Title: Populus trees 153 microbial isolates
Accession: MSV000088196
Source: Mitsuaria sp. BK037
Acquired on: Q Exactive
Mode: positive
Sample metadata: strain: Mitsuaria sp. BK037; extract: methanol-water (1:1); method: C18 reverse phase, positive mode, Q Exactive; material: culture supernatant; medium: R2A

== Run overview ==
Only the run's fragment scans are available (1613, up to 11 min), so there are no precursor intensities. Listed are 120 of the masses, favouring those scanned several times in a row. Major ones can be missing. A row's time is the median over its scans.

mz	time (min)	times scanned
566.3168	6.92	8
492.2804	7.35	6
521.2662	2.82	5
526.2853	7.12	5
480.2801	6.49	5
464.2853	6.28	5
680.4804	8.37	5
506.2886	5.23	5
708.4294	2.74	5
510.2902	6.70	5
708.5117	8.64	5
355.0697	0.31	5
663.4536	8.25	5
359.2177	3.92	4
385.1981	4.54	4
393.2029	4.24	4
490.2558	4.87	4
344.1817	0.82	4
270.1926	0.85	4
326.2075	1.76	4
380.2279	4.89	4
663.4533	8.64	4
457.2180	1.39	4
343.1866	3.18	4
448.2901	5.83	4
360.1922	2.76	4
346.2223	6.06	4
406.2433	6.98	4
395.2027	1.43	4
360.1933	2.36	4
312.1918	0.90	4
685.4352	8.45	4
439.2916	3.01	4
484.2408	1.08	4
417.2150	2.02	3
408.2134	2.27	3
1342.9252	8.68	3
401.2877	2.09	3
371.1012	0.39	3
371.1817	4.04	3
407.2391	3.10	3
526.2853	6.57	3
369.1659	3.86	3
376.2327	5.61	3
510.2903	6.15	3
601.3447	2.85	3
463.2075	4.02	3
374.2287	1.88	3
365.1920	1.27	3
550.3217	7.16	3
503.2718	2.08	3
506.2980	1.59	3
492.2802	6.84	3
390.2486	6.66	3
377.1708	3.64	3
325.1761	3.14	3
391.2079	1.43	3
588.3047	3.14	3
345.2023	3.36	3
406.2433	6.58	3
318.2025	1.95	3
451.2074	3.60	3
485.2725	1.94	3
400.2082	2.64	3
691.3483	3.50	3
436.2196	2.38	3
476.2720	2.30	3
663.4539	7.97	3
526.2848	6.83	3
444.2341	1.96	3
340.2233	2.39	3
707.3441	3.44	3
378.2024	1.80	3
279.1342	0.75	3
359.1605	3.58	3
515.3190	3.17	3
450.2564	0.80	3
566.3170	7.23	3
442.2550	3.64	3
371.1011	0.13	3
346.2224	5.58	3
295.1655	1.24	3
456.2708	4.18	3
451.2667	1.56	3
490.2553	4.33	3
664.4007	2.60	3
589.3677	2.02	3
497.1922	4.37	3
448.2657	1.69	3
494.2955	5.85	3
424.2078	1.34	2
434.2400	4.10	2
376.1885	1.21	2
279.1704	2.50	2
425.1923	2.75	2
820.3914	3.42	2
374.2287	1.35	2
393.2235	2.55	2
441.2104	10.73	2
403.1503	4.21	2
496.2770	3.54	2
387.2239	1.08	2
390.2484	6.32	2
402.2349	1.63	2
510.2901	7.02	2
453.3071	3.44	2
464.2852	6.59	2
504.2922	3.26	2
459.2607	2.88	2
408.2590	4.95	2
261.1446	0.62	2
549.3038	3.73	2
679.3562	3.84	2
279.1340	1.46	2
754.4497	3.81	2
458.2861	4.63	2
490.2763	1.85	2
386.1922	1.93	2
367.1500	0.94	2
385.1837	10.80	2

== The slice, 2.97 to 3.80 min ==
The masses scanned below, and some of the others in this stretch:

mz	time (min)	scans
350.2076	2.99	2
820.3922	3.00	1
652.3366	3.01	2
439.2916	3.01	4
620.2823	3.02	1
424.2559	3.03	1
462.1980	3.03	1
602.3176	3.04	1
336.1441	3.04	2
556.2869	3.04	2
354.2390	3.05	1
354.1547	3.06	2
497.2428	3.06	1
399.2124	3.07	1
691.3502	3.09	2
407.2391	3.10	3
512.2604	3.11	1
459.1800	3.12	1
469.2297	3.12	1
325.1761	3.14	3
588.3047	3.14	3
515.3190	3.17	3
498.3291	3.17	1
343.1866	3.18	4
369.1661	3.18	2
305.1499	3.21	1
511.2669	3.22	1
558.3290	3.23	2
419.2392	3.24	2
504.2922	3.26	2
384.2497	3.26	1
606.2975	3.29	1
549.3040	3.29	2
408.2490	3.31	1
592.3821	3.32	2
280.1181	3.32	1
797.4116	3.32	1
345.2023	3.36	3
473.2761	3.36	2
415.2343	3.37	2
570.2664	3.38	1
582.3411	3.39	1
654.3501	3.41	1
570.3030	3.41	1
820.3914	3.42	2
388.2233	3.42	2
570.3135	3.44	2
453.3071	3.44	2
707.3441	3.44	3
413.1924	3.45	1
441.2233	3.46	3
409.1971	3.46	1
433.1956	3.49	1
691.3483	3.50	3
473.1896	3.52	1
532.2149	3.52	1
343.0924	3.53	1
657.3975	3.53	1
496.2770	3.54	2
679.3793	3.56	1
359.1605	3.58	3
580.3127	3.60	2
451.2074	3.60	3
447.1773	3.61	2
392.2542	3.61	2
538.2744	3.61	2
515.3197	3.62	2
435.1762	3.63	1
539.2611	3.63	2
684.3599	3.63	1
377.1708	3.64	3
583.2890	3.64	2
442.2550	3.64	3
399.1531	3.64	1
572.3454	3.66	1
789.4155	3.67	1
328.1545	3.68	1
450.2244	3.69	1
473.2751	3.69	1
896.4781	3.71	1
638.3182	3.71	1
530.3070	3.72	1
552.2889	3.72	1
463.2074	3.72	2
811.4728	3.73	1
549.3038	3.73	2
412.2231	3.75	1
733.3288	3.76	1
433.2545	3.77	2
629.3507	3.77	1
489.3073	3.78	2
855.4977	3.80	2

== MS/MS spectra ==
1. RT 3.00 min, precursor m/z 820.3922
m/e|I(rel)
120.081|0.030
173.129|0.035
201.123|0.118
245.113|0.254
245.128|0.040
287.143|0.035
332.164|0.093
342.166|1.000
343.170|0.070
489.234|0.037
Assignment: Tentative composition C38H58N7O11S+. Confidence 0.72.
Fragment ions: 245.113 C10H17N2O5+; 201.123 C9H17N2O3+

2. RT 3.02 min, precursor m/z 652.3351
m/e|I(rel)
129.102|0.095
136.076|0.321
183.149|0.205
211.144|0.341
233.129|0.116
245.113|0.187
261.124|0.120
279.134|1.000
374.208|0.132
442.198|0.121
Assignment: [M+H]+ of C34H45N5O8; a weak lead is CC(C)CC(N)C(=O)N1CCCC1C(=O)NC(Cc1ccc(O)cc1)C(=O)N1CCCC1C(=O)NC(Cc1ccc(O)cc1)C(=O)O or something close to it. Confidence 0.51.
Ranked candidates for C34H45N5O8 [M+H]+: 0.24 CC(C)CC(N)C(=O)N1CCCC1C(=O)NC(Cc1ccc(O)cc1)C(=O)N1CCCC1C(=O)NC(Cc1ccc(O)cc1)C(=O)O; 0.04 CCC(C)C(N)C(=O)N1CCCC1C(=O)NC(Cc1ccc(O)cc1)C(=O)N1CCCC1C(=O)NC(Cc1ccc(O)cc1)C(=O)O (in silico); 0.72 none of these
Fragment ions: 442.198 C23H28N3O6+; 374.208 C20H28N3O4+; 279.134 C14H19N2O4+; 261.124 C14H17N2O3+; 245.113 C10H17N2O5+; 233.129 C13H17N2O2+; 211.144 C11H19N2O2+; 183.149 C10H19N2O+; 136.076 C8H10NO+

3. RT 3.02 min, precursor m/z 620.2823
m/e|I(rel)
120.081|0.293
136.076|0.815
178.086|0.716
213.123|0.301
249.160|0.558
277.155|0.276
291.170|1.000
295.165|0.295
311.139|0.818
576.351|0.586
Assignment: Fragments with one fitting formula: 136.076 C8H10NO+. Often a marker: 136.076 (tyrosine immonium); isomers are possible.

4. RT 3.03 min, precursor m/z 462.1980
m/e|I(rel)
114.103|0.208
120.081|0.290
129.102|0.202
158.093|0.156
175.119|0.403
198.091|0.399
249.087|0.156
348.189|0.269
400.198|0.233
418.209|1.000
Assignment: Tentative formulas, best first: C21H28N5O7+ 0.26. Neutral losses: CO2 to 418.209. Fragments with one fitting formula: 158.093 C6H12N3O2+, 114.103 C5H12N3+.

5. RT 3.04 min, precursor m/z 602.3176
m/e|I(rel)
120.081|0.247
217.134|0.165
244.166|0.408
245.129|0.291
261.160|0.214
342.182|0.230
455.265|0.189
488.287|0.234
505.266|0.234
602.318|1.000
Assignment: Likely formula C30H43N5O8 ([M+H]+, ion C30H44N5O8+). Confidence 0.88. Class: Polypeptides. A better scan would help confirm this.
Fragment ions: 602.318 C30H44N5O8+ precursor; 505.266 C25H37N4O7+; 488.287 C25H38N5O5+; 342.182 C19H24N3O3+; 261.160 C15H21N2O2+; 245.129 C14H17N2O2+; 244.166 C11H22N3O3+; 217.134 C13H17N2O+

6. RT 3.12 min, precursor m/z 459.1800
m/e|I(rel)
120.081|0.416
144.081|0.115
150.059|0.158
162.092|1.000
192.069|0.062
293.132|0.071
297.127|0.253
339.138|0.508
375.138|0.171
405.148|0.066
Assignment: Likely formula C20H30N2O8S ([M+H]+, ion C20H31N2O8S+). Confidence 0.88.
Fragment ions: 405.148 C20H25N2O5S+; 375.138 C19H23N2O4S+; 339.138 C16H23N2O4S+; 297.127 C14H21N2O3S+; 293.132 C15H21N2O2S+; 192.069 C7H14NO3S+; 162.092 C10H12NO+; 150.059 C5H12NO2S+; 144.081 C10H10N+

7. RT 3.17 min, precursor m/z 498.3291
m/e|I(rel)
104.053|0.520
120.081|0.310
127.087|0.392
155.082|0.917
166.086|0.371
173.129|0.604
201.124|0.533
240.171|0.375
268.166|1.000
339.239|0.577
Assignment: Likely formula C24H43N5O6 ([M+H]+, ion C24H44N5O6+). Confidence 0.89.
Fragment ions: 339.239 C17H31N4O3+; 268.166 C13H22N3O3+; 240.171 C12H22N3O2+; 201.124 C9H17N2O3+; 173.129 C8H17N2O2+; 166.086 C9H12NO2+; 155.082 C7H11N2O2+; 127.087 C6H11N2O+

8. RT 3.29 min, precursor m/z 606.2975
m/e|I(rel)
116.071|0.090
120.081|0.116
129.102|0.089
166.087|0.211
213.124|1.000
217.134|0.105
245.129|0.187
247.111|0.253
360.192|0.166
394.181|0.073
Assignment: Likely formula C29H43N5O7S ([M+H]+, ion C29H44N5O7S+). Confidence 0.83.
Fragment ions: 245.129 C14H17N2O2+; 217.134 C13H17N2O+; 213.124 C10H17N2O3+; 166.087 C9H12NO2+; 116.071 C5H10NO2+

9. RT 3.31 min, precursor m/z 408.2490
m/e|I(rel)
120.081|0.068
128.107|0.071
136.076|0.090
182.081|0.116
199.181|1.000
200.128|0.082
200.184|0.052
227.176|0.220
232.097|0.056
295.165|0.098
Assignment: [M+H]+ of C21H33N3O5; a weak lead is Ile-Leu-Tyr, CCC(C)C(N)C(=O)NC(CC(C)C)C(=O)NC(Cc1ccc(O)cc1)C(=O)O or something close to it. Confidence 0.52.
Fragment ions: 295.165 C15H23N2O4+; 232.097 C13H14NO3+; 227.176 C12H23N2O2+; 200.128 C10H18NO3+; 199.181 C11H23N2O+; 182.081 C9H12NO3+; 136.076 C8H10NO+; 128.107 C7H14NO+

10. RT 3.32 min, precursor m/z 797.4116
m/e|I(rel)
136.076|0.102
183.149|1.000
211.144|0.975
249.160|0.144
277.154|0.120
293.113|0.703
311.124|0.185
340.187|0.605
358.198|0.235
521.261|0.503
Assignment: Likely formula C40H56N6O11 ([M+H]+, ion C40H57N6O11+). Confidence 0.80.
Fragment ions: 521.261 C25H37N4O8+; 358.198 C16H28N3O6+; 340.187 C16H26N3O5+; 293.113 C14H17N2O5+; 277.154 C15H21N2O3+; 249.160 C14H21N2O2+; 211.144 C11H19N2O2+; 183.149 C10H19N2O+; 136.076 C8H10NO+

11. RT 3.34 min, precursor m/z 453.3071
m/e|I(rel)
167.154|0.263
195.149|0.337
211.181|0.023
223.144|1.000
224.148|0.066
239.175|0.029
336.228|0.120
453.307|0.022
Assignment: Likely formula C23H40N4O5 ([M+H]+, ion C23H41N4O5+). Confidence 0.73.
Fragment ions: 453.307 C23H41N4O5+ precursor; 336.228 C18H30N3O3+; 223.144 C12H19N2O2+; 195.149 C11H19N2O+; 167.154 C10H19N2+

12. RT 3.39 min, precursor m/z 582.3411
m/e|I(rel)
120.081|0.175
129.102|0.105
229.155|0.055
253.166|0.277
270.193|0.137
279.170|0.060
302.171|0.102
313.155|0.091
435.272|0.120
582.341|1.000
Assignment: Not annotated.

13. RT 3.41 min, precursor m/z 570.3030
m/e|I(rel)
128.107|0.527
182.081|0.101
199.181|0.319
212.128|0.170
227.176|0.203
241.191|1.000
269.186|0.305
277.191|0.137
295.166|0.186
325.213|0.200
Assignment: Tentative formulas, best first: C27H44N3O10+ 0.16. Fragments with one fitting formula: 128.107 C7H14NO+.

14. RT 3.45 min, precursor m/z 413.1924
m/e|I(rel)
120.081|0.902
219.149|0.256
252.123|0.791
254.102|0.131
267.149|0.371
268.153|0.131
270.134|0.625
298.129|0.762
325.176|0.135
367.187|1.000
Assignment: Likely formula C19H28N2O8 ([M+H]+, ion C19H29N2O8+). A better scan would help confirm this. Confidence 0.77.
Fragment ions: 367.187 C18H27N2O6+; 325.176 C16H25N2O5+; 298.129 C14H20NO6+; 270.134 C13H20NO5+; 267.149 C17H19N2O+; 254.102 C12H16NO5+; 252.123 C13H18NO4+; 219.149 C13H19N2O+

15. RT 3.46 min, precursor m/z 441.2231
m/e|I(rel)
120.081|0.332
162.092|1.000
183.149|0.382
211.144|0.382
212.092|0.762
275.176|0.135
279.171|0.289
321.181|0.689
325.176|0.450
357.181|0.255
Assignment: Likely formula C21H32N2O8 ([M+H]+, ion C21H33N2O8+). Confidence 0.88.
Fragment ions: 357.181 C20H25N2O4+; 325.176 C16H25N2O5+; 321.181 C17H25N2O4+; 279.171 C15H23N2O3+; 275.176 C16H23N2O2+; 212.092 C10H14NO4+; 211.144 C11H19N2O2+; 183.149 C10H19N2O+; 162.092 C10H12NO+

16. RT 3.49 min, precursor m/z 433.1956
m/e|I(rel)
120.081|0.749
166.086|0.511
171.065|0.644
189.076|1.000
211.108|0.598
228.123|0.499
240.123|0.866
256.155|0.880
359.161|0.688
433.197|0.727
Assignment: Tentative composition C22H29N2O7+. A better scan would help confirm this. Confidence 0.71.
Fragment ions: 433.197 C22H29N2O7+ precursor; 359.161 C19H23N2O5+; 256.155 C13H22NO4+; 240.123 C12H18NO4+; 228.123 C11H18NO4+; 211.108 C10H15N2O3+; 189.076 C8H13O5+; 171.065 C8H11O4+; 166.086 C9H12NO2+

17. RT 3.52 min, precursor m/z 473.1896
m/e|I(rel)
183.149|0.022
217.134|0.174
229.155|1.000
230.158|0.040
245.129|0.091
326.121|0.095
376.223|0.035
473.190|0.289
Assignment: Likely formula C22H30N2O8 ([M+Na]+, ion C22H30N2NaO8+). Another ion of the same compound would help confirm this. Confidence 0.85.
Fragment ions: 473.190 C22H30N2NaO8+ precursor; 326.121 C13H21NNaO7+; 245.129 C14H17N2O2+; 229.155 C11H21N2O3+; 217.134 C13H17N2O+

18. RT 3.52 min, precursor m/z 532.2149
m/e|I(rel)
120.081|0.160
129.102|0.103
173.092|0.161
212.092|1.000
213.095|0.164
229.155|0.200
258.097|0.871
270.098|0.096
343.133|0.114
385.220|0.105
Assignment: Likely formula C11H15NO6 ([2M+NH4]+, ion C22H34N3O12+). Another ion of the same compound would help confirm this. Confidence 0.81.
Fragment ions: 385.220 C18H31N3O6+•; 270.098 C12H16NO6+; 258.097 C11H16NO6+; 229.155 C11H21N2O3+; 212.092 C10H14NO4+; 173.092 C7H13N2O3+

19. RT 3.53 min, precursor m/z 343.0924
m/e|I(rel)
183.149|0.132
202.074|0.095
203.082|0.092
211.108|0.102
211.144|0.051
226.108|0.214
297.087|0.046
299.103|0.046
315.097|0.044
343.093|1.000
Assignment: Likely metal adduct ion. Confidence 0.52.

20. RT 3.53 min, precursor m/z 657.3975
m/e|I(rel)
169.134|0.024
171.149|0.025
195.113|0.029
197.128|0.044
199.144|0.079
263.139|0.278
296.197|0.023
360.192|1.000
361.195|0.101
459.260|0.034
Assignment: [M+H]+ of C34H52N6O7; probably CC(C)C(N)C(=O)NC(C(=O)NC(C(=O)N1CCCC1C(=O)N1CCCC1C(=O)NC(Cc1ccccc1)C(=O)O)C(C)C)C(C)C or a near isomer. Confidence 0.72.
Fragment ions: 360.192 C19H26N3O4+; 263.139 C14H19N2O3+; 199.144 C10H19N2O2+; 197.128 C10H17N2O2+

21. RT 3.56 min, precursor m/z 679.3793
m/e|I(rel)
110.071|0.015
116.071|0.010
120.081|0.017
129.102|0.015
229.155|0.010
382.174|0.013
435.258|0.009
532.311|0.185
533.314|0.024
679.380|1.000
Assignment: Appears at about the same time as scan 20, and the two masses fit one molecule, C34H52N6O7, as [M+H]+ there and [M+Na]+ here. So this ion is probably C34H52N6NaO7+.
Ranked candidates for C34H52N6O7 [M+Na]+: 0.17 CC(C)C(N)C(=O)NC(C(=O)NC(C(=O)N1CCCC1C(=O)N1CCCC1C(=O)NC(Cc1ccccc1)C(=O)O)C(C)C)C(C)C; 0.83 none of these
Fragment ions: 679.380 C34H52N6NaO7+ precursor; 532.311 C25H43N5NaO6+; 435.258 C20H36N4NaO5+; 382.174 C19H25N3NaO4+; 229.155 C11H21N2O3+; 116.071 C5H10NO2+; 110.071 C5H8N3+

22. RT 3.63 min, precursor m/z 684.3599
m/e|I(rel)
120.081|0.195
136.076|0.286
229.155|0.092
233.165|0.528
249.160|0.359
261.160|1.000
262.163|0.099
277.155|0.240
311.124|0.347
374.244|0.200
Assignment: Fragments with one fitting formula: 136.076 C8H10NO+. Often a marker: 136.076 (tyrosine immonium); isomers are possible.

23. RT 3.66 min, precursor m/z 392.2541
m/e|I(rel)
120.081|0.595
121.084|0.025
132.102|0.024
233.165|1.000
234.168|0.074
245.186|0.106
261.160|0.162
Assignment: [M+H]+ of C21H33N3O4; a weak lead is Phe-Leu-Leu, CC(C)CC(NC(=O)C(CC(C)C)NC(=O)C(N)Cc1ccccc1)C(=O)O or something close to it. Confidence 0.53.
Ranked candidates for C21H33N3O4 [M+H]+: 0.34 Phe-Leu-Leu, CC(C)CC(NC(=O)C(CC(C)C)NC(=O)C(N)Cc1ccccc1)C(=O)O; 0.14 Phe-Leu-Ile, CCC(C)C(NC(=O)C(CC(C)C)NC(=O)C(N)Cc1ccccc1)C(=O)O; 0.08 Phe-Ile-Leu, CCC(C)C(NC(=O)C(N)Cc1ccccc1)C(=O)NC(CC(C)C)C(=O)O; 0.05 Phe-Ile-Ile, CCC(C)C(NC(=O)C(NC(=O)C(N)Cc1ccccc1)C(C)CC)C(=O)O; 0.39 none of these
Fragment ions: 261.160 C15H21N2O2+; 245.186 C12H25N2O3+; 233.165 C14H21N2O+

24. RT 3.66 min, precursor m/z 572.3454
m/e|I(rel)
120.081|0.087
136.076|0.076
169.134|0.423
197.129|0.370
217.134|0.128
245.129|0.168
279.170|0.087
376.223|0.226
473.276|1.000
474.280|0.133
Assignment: [M+H]+ of C30H45N5O6; a weak lead is CC(C)CC(NC(=O)C(Cc1ccccc1)NC(=O)C1CCCN1C(=O)C1CCCN1C(=O)C(N)C(C)C)C(=O)O or something close to it. Confidence 0.54.
Fragment ions: 473.276 C25H37N4O5+; 376.223 C20H30N3O4+; 279.170 C15H23N2O3+; 245.129 C14H17N2O2+; 217.134 C13H17N2O+; 197.129 C10H17N2O2+; 169.134 C9H17N2O+; 136.076 C8H10NO+

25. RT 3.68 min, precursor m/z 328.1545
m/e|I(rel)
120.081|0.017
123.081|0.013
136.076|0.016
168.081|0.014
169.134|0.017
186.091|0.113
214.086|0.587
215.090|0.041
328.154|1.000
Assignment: Likely formula C19H21NO4 ([M+H]+, ion C19H22NO4+). Confidence 0.72.
Fragment ions: 328.154 C19H22NO4+ precursor; 214.086 C13H12NO2+; 186.091 C12H12NO+

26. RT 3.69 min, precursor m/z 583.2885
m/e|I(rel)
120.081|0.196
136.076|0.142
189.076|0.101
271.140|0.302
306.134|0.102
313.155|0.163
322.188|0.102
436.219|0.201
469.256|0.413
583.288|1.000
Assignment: Likely formula C29H38N6O7 ([M+H]+, ion C29H39N6O7+). Confidence 0.97.
Fragment ions: 583.288 C29H39N6O7+ precursor; 469.256 C24H33N6O4+; 436.219 C20H30N5O6+; 313.155 C18H21N2O3+; 306.134 C16H20NO5+; 271.140 C11H19N4O4+; 189.076 C8H13O5+; 136.076 C8H10NO+

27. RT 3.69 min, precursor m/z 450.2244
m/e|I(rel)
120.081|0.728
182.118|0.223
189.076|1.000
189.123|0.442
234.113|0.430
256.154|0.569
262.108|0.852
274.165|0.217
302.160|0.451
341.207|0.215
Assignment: Tentative composition C22H32N3O7+. Another ion of the same compound would help confirm this. Confidence 0.68.
Fragment ions: 341.207 C17H29N2O5+; 302.160 C14H24NO6+; 274.165 C13H24NO5+; 262.108 C14H16NO4+; 256.154 C13H22NO4+; 234.113 C13H16NO3+; 189.123 C8H17N2O3+; 189.076 C8H13O5+; 182.118 C10H16NO2+

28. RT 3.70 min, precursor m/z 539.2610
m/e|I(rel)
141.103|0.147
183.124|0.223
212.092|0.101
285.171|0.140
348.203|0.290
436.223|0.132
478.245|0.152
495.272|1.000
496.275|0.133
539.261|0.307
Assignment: Likely formula C27H34N6O6 ([M+H]+, ion C27H35N6O6+). Confidence 0.94.
Fragment ions: 539.261 C27H35N6O6+ precursor; 495.272 C26H35N6O4+; 478.245 C26H32N5O4+; 436.223 C25H30N3O4+; 348.203 C17H26N5O3+; 285.171 C16H21N4O+; 212.092 C10H14NO4+; 183.124 C8H15N4O+

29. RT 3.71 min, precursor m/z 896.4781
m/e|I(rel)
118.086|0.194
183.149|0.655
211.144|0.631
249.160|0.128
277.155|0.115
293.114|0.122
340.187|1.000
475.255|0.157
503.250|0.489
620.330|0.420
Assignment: Tentative composition C45H66N7O12+. Confidence 0.66.
Fragment ions: 620.330 C30H46N5O9+; 293.114 C14H17N2O5+; 277.155 C15H21N2O3+; 249.160 C14H21N2O2+; 211.144 C11H19N2O2+; 183.149 C10H19N2O+; 118.086 C5H12NO2+

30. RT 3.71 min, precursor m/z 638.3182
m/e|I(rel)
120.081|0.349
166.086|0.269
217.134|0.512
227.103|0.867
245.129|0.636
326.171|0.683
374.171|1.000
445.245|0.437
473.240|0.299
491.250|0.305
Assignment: Likely formula C33H43N5O8 ([M+H]+, ion C33H44N5O8+). Confidence 1.00.
Ranked candidates for C33H43N5O8 [M+H]+: 0.22 CC(C)C(NC(=O)C(CCC(=O)O)NC(=O)C1CCCN1C(=O)C(N)Cc1ccccc1)C(=O)NC(Cc1ccccc1)C(=O)O (in silico); 0.78 none of these
Fragment ions: 491.250 C24H35N4O7+; 473.240 C24H33N4O6+; 445.245 C23H33N4O5+; 374.171 C19H24N3O5+; 326.171 C15H24N3O5+; 245.129 C14H17N2O2+; 227.103 C10H15N2O4+; 217.134 C13H17N2O+; 166.086 C9H12NO2+

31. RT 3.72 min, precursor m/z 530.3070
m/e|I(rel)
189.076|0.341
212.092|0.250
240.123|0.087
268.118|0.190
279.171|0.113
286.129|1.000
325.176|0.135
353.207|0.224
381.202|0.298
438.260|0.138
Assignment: Likely formula C25H43N3O9 ([M+H]+, ion C25H44N3O9+). Confidence 0.98.
Fragment ions: 438.260 C22H36N3O6+; 381.202 C19H29N2O6+; 353.207 C18H29N2O5+; 325.176 C16H25N2O5+; 286.129 C13H20NO6+; 279.171 C15H23N2O3+; 268.118 C13H18NO5+; 240.123 C12H18NO4+; 212.092 C10H14NO4+; 189.076 C8H13O5+

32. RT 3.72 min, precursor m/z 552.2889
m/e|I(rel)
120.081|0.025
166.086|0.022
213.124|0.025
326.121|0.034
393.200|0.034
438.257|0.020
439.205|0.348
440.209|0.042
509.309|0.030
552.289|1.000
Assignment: Appears at about the same time as scan 31, and the two masses fit one molecule, C25H43N3O9, as [M+H]+ there and [M+Na]+ here. That would make the ion C25H43N3NaO9+.
Fragment ions: 552.289 C25H43N3NaO9+ precursor; 439.205 C19H32N2NaO8+; 438.257 C20H37N3NaO6+; 393.200 C18H30N2NaO6+; 213.124 C10H17N2O3+; 166.086 C9H12NO2+

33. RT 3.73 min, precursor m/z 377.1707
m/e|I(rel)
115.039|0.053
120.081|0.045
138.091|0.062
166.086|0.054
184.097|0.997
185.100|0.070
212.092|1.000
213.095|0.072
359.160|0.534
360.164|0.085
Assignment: Likely formula C19H24N2O6 ([M+H]+, ion C19H25N2O6+). Confidence 1.00.
Ranked candidates for C19H24N2O6 [M+H]+: 0.16 O=C(O)CCCC(=O)N1CCCC1C(=O)NC(Cc1ccccc1)C(=O)O (in silico); 0.84 none of these
Fragment ions: 359.160 C19H23N2O5+; 212.092 C10H14NO4+; 184.097 C9H14NO3+; 166.086 C9H12NO2+; 138.091 C8H12NO+; 115.039 C5H7O3+

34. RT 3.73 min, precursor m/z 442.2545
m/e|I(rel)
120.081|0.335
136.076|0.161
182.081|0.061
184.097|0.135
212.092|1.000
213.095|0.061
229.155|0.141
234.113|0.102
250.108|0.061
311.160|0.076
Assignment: Likely formula C21H35N3O7 ([M+H]+, ion C21H36N3O7+). Confidence 0.94. Class: Carboxylic acids and derivatives.
Fragment ions: 311.160 C15H23N2O5+; 250.108 C13H16NO4+; 234.113 C13H16NO3+; 229.155 C11H21N2O3+; 212.092 C10H14NO4+; 184.097 C9H14NO3+; 182.081 C9H12NO3+; 136.076 C8H10NO+

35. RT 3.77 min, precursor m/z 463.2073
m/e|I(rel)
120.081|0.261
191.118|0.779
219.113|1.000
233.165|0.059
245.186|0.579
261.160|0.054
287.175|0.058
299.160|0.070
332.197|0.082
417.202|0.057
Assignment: Tentative composition C23H31N2O8+. Confidence 0.80.
Fragment ions: 417.202 C22H29N2O6+; 299.160 C14H23N2O5+; 287.175 C17H23N2O2+; 261.160 C15H21N2O2+; 245.186 C12H25N2O3+; 233.165 C14H21N2O+; 219.113 C12H15N2O2+; 191.118 C11H15N2O+

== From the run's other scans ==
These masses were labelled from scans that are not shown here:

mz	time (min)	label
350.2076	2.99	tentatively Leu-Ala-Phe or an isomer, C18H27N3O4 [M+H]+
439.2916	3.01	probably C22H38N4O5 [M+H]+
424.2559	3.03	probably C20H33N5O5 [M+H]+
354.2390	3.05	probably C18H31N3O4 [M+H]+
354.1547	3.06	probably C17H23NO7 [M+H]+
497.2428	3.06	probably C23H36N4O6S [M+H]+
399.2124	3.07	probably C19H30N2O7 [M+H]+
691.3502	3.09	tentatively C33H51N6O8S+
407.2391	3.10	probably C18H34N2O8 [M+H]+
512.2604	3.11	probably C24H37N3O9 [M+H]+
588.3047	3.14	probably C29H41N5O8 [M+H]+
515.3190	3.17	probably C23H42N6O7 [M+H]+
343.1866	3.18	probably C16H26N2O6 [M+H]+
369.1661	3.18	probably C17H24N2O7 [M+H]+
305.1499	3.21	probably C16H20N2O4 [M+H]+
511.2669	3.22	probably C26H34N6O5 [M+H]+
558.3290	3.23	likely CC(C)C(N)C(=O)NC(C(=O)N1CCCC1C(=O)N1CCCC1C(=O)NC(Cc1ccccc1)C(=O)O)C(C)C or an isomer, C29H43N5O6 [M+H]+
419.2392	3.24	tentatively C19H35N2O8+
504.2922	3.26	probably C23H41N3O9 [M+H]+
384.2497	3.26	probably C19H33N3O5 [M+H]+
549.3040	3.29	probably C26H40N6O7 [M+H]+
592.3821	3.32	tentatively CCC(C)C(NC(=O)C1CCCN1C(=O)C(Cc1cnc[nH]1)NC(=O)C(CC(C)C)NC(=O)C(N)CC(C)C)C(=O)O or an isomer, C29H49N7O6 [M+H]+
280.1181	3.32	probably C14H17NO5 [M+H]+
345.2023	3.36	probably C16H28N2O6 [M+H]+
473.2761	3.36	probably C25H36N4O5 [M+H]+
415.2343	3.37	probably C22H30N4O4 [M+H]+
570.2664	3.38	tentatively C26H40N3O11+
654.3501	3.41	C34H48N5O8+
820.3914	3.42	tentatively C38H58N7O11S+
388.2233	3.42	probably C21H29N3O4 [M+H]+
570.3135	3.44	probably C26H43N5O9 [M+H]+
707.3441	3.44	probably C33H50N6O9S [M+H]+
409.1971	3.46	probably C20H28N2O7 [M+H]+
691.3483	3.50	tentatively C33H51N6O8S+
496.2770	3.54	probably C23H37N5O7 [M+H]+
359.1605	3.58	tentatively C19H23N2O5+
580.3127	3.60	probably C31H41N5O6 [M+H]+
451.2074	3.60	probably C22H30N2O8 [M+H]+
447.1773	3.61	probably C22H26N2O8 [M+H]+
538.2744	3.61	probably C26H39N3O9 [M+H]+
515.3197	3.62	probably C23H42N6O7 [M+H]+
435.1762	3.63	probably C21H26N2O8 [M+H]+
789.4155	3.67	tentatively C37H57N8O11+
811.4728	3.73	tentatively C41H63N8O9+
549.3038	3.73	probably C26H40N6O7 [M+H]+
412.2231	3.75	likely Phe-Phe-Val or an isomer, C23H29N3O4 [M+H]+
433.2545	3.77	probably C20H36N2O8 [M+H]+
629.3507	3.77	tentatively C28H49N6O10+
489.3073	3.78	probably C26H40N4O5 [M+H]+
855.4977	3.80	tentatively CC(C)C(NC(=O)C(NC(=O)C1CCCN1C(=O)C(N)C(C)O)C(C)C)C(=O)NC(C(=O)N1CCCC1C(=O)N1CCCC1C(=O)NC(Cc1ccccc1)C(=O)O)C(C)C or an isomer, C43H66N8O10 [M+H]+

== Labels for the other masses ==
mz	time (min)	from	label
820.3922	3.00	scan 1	tentatively C38H58N7O11S+
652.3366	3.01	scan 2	tentatively CC(C)CC(N)C(=O)N1CCCC1C(=O)NC(Cc1ccc(O)cc1)C(=O)N1CCCC1C(=O)NC(Cc1ccc(O)cc1)C(=O)O or an isomer, C34H45N5O8 [M+H]+
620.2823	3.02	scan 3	unknown
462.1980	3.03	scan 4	unknown
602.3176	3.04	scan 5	probably C30H43N5O8 [M+H]+
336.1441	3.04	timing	probably [M+H-H2O]+ of the molecule that gives 354.1547 (C17H23NO7)
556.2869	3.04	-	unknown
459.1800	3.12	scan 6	probably C20H30N2O8S [M+H]+
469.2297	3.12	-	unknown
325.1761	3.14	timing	probably [M+H-H2O]+ of the molecule that gives 343.1866 (C16H26N2O6)
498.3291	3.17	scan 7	probably C24H43N5O6 [M+H]+
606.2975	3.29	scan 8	probably C29H43N5O7S [M+H]+
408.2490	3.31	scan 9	tentatively Ile-Leu-Tyr or an isomer, C21H33N3O5 [M+H]+
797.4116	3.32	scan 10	probably C40H56N6O11 [M+H]+
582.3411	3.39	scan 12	unknown
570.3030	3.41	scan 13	unknown
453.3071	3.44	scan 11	probably C23H40N4O5 [M+H]+
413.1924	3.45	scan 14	probably C19H28N2O8 [M+H]+
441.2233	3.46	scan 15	probably C21H32N2O8 [M+H]+
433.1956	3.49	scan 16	tentatively C22H29N2O7+
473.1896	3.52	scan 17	probably C22H30N2O8 [M+Na]+
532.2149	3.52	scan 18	probably C11H15NO6 [2M+NH4]+
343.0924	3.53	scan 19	probably a metal adduct ion
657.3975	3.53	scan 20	likely CC(C)C(N)C(=O)NC(C(=O)NC(C(=O)N1CCCC1C(=O)N1CCCC1C(=O)NC(Cc1ccccc1)C(=O)O)C(C)C)C(C)C or an isomer, C34H52N6O7 [M+H]+
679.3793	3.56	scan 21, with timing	probably [M+Na]+ of the molecule that gives 657.3975 (C34H52N6O7)
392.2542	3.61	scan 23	tentatively Phe-Leu-Leu or an isomer, C21H33N3O4 [M+H]+
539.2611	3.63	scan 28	probably C27H34N6O6 [M+H]+
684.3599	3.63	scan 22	unknown
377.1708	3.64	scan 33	probably C19H24N2O6 [M+H]+
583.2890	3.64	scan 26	probably C29H38N6O7 [M+H]+
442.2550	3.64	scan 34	probably C21H35N3O7 [M+H]+
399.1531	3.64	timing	probably [M+Na]+ of the molecule that gives 377.1708 (C19H24N2O6)
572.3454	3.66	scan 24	tentatively CC(C)CC(NC(=O)C(Cc1ccccc1)NC(=O)C1CCCN1C(=O)C1CCCN1C(=O)C(N)C(C)C)C(=O)O or an isomer, C30H45N5O6 [M+H]+
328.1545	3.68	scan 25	probably C19H21NO4 [M+H]+
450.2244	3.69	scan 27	tentatively C22H32N3O7+
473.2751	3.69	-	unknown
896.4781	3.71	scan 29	tentatively C45H66N7O12+
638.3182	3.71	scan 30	probably C33H43N5O8 [M+H]+
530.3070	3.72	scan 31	probably C25H43N3O9 [M+H]+
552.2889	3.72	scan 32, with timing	probably [M+Na]+ of the molecule that gives 530.3070 (C25H43N3O9)
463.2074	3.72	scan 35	tentatively C23H31N2O8+
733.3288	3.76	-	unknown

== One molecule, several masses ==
- At 3.06 min, 2 masses probably come from one molecule, C17H23NO7: 354.1547 [M+H]+ and 336.1441 [M+H-H2O]+.
- At 3.18 min, 2 masses probably come from one molecule, C16H26N2O6: 343.1866 [M+H]+ and 325.1761 [M+H-H2O]+.
- At 3.53 min, 2 masses probably come from one molecule, likely CC(C)C(N)C(=O)NC(C(=O)NC(C(=O)N1CCCC1C(=O)N1CCCC1C(=O)NC(Cc1ccccc1)C(=O)O)C(C)C)C(C)C or an isomer (C34H52N6O7): 657.3975 [M+H]+ and 679.3793 [M+Na]+.
- At 3.64 min, 2 masses probably come from one molecule, C19H24N2O6: 377.1708 [M+H]+ and 399.1531 [M+Na]+.
- At 3.72 min, 2 masses probably come from one molecule, C25H43N3O9: 530.3070 [M+H]+ and 552.2889 [M+Na]+.